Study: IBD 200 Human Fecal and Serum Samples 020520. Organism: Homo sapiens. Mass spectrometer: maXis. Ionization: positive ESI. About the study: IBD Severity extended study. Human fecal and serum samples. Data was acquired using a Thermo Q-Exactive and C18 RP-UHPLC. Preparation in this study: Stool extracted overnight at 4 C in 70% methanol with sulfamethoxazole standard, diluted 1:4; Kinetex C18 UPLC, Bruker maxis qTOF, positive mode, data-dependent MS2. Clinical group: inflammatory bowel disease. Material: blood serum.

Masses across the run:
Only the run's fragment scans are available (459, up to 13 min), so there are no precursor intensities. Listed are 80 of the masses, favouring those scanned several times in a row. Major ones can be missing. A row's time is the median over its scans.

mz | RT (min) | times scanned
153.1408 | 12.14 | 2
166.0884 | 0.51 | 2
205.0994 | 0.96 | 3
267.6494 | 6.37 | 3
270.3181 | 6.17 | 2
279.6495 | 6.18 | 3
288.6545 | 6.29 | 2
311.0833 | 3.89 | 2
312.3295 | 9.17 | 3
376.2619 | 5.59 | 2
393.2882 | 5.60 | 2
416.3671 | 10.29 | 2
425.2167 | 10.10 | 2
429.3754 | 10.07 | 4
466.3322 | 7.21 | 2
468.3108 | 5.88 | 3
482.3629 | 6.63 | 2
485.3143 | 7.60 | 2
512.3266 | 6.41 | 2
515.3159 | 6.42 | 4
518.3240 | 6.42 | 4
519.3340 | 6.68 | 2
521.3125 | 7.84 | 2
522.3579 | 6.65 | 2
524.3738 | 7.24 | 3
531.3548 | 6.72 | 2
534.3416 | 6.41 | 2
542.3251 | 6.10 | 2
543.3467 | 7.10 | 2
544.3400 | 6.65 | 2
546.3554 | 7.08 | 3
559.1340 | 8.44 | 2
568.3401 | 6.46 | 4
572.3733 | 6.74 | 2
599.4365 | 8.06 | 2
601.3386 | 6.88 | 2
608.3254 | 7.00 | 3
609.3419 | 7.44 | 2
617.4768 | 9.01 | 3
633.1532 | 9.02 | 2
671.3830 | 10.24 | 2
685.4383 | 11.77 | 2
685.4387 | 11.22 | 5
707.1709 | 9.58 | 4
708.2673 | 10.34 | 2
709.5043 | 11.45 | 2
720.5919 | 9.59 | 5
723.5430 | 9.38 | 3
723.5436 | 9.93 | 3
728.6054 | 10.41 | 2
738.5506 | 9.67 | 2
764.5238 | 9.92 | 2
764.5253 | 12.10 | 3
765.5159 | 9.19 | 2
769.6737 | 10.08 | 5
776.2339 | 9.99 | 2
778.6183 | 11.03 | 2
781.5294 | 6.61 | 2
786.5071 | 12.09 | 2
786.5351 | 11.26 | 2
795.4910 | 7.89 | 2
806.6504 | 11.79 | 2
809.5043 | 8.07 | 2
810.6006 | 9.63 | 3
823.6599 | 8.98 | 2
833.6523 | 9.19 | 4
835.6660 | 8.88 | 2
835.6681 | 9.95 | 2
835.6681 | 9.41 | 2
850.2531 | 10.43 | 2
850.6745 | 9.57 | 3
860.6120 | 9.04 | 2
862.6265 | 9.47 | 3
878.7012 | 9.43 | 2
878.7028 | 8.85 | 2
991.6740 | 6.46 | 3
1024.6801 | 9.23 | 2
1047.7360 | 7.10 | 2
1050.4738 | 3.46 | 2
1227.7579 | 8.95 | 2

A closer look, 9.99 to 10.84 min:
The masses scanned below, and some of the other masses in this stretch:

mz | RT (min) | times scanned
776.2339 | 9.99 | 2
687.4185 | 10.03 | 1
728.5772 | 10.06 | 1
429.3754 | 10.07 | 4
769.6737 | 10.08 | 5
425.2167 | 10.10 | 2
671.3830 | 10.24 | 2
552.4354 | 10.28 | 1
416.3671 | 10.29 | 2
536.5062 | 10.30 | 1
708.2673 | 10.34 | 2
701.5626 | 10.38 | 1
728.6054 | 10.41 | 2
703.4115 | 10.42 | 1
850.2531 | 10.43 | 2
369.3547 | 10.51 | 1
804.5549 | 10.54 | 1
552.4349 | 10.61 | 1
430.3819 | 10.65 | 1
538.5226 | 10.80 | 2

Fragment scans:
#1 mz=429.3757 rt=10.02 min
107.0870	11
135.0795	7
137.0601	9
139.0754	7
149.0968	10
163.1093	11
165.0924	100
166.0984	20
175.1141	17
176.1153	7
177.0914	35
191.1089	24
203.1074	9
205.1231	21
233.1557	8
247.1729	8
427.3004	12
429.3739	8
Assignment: The ion is C29H49O2+. (p = 0.98). Likely class: Prenol lipids.
Chance of each structure for C29H48O2 [M+H]+:
26% Cc1c(C)c2c(c(C)c1O)CCC(C)(C=CCC(C)CCCC(C)CCCC(C)C)O2
74% none of these
Annotated peaks:
107.0870 = C8H11+
137.0601 = C8H9O2+
139.0754 = C8H11O2+
149.0968 = C10H13O+
165.0924 = C10H13O2+
175.1141 = C12H15O+
177.0914 = C11H13O2+
191.1089 = C12H15O2+
203.1074 = C13H15O2+
205.1231 = C13H17O2+
233.1557 = C15H21O2+ loss of C14H28
429.3739 = C29H49O2+ (precursor)

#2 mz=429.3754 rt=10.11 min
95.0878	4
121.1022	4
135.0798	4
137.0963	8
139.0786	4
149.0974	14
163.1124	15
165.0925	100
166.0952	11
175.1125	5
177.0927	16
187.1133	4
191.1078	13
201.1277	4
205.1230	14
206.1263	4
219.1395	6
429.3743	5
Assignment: The ion is C29H49O2+. (p = 0.99). Likely class: Prenol lipids.
Chance of each structure:
12% Cc1c(C)c2c(c(C)c1O)C=CC(C)(CCCC(C)CCCC(C)CCCC(C)C)O2 as [M+H]+
9% Tocopherylquinone, CC1=C(C)C(=O)C(CCC(C)(O)CCCC(C)CCCC(C)CCCC(C)C)=C(C)C1=O as [M+H-H2O]+
4% Cc1c(C)c2c(c(C)c1O)CCC(C)(CCCC(C)CCCC(C)CCCC(C)(C)O)O2 as [M+H-H2O]+
3% 13-hydroxy-alpha-tocopherol, Cc1c(C)c2c(c(C)c1O)CCC(C)(CCCC(C)CCCC(C)CCCC(C)CO)O2 as [M+H-H2O]+
72% none of these
Annotated peaks:
121.1022 = C9H13+
137.0963 = C9H13O+
149.0974 = C10H13O+
163.1124 = C11H15O+
165.0925 = C10H13O2+
175.1125 = C12H15O+
177.0927 = C11H13O2+
187.1133 = C13H15O+
191.1078 = C12H15O2+
201.1277 = C14H17O+
205.1230 = C13H17O2+
219.1395 = C14H19O2+
429.3743 = C29H49O2+ (precursor)

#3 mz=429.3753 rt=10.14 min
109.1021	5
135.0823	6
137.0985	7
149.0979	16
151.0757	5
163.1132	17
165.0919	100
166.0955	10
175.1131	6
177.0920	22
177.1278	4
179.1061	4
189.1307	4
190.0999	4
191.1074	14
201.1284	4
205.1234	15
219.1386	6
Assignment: The ion is C29H49O2+. (p = 0.99). Likely class: Prenol lipids.
Chance of each structure:
12% Cc1c(C)c2c(c(C)c1O)C=CC(C)(CCCC(C)CCCC(C)CCCC(C)C)O2 as [M+H]+
9% Tocopherylquinone, CC1=C(C)C(=O)C(CCC(C)(O)CCCC(C)CCCC(C)CCCC(C)C)=C(C)C1=O as [M+H-H2O]+
4% Cc1c(C)c2c(c(C)c1O)CCC(C)(CCCC(C)CCCC(C)CCCC(C)(C)O)O2 as [M+H-H2O]+
3% 13-hydroxy-alpha-tocopherol, Cc1c(C)c2c(c(C)c1O)CCC(C)(CCCC(C)CCCC(C)CCCC(C)CO)O2 as [M+H-H2O]+
72% none of these
Annotated peaks:
109.1021 = C8H13+
135.0823 = C9H11O+
149.0979 = C10H13O+
151.0757 = C9H11O2+
163.1132 = C11H15O+
165.0919 = C10H13O2+
175.1131 = C12H15O+
177.0920 = C11H13O2+
177.1278 = C12H17O+
191.1074 = C12H15O2+
201.1284 = C14H17O+
205.1234 = C13H17O2+
219.1386 = C14H19O2+

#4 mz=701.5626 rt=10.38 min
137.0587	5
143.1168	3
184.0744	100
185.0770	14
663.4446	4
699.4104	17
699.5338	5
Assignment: Level 3: SM 34:2;O2 | C39H77N2O6P | [M+H]+. Only the total of carbons and double bonds is known.
Annotated peaks:
184.0744 = C5H15NO4P+

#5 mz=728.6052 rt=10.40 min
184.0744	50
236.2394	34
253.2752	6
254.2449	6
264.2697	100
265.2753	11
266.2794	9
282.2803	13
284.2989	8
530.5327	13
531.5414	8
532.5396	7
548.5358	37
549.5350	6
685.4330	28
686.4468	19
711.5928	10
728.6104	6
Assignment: [M+H]+ of HexCer 36:1;O2, C42H81NO8 (rule-based lipid annotation). Only the total of carbons and double bonds is known.
Annotated peaks:
236.2394 = C16H30N+
264.2697 = C18H34N+
282.2803 = C18H36NO+
530.5327 = C36H68NO+ loss of C6H14O7
548.5358 = C40H68+•
728.6104 = C42H82NO8+ (precursor)

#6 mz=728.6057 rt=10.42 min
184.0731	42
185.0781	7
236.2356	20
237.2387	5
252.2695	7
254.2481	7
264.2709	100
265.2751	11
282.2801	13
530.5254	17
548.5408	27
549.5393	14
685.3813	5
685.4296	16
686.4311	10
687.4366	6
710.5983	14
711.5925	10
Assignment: [M+H]+ of HexCer 18:1;O2/18:0, C42H81NO8 (rule-based lipid annotation). Double-bond positions are not determined.
Annotated peaks:
252.2695 = C17H34N+
254.2481 = C16H32NO+
264.2709 = C18H34N+
282.2801 = C18H36NO+
548.5408 = C36H70NO2+ loss of C6H12O6
710.5983 = C42H80NO7+ loss of H2O

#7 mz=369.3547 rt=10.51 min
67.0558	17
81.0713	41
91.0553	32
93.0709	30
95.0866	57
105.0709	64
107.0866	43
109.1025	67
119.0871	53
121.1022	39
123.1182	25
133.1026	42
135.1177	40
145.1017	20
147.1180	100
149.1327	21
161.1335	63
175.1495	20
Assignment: The ion is C27H45+. (p = 1.00). Likely class: Steroids and steroid derivatives.
Annotated peaks:
81.0713 = C6H9+
91.0553 = C7H7+
93.0709 = C7H9+
95.0866 = C7H11+
105.0709 = C8H9+
107.0866 = C8H11+
109.1025 = C8H13+
119.0871 = C9H11+
121.1022 = C9H13+
123.1182 = C9H15+
133.1026 = C10H13+
135.1177 = C10H15+
145.1017 = C11H13+
147.1180 = C11H15+
149.1327 = C11H17+
161.1335 = C12H17+
175.1495 = C13H19+ loss of C14H26

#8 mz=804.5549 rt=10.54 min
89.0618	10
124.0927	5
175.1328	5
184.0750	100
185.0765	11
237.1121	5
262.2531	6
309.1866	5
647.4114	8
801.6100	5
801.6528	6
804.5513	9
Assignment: phosphatidylcholine; PC 38:7; C46H78NO8P; [M+H]+. Sum composition; the individual chains are not resolved.
Annotated peaks:
184.0750 = C5H15NO4P+
262.2531 = C18H32N+
647.4114 = C37H60O7P+ loss of C9H19NO
804.5513 = C46H79NO8P+ (precursor)

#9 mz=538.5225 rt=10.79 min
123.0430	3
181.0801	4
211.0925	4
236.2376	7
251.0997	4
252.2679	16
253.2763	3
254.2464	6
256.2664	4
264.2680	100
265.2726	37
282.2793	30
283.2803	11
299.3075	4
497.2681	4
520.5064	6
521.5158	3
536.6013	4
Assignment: The fragments point to ceramide: Cer 18:1;O2/16:0, C34H67NO3, [M+H]+. Double-bond positions are not determined.
Annotated peaks:
236.2376 = C16H30N+

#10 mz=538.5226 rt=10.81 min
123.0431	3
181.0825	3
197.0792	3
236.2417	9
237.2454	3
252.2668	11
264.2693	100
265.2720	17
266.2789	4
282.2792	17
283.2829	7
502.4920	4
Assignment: [M+H]+ of Cer 18:1;O2/16:0, C34H67NO3 (rule-based lipid annotation). Double-bond positions are not determined.
Annotated peaks:
264.2693 = C18H34N+

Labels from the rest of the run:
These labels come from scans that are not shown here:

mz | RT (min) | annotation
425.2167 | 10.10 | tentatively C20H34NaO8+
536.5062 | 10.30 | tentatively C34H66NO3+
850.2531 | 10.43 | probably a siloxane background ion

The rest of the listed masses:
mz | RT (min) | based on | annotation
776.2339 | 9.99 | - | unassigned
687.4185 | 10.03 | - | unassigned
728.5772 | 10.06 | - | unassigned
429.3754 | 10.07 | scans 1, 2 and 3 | C29H49O2+
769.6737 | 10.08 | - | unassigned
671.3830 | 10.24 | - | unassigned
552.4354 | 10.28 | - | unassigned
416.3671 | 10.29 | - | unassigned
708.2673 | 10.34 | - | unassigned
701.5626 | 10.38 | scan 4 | SM 34:2;O2, C39H77N2O6P [M+H]+
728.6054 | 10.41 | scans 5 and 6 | HexCer 36:1;O2, C42H81NO8 [M+H]+
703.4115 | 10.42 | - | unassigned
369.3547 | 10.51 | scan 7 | C27H45+
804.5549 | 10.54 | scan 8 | PC 38:7, C46H78NO8P [M+H]+
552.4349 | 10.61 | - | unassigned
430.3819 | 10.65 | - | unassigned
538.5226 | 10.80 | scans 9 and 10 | Cer 18:1;O2/16:0, C34H67NO3 [M+H]+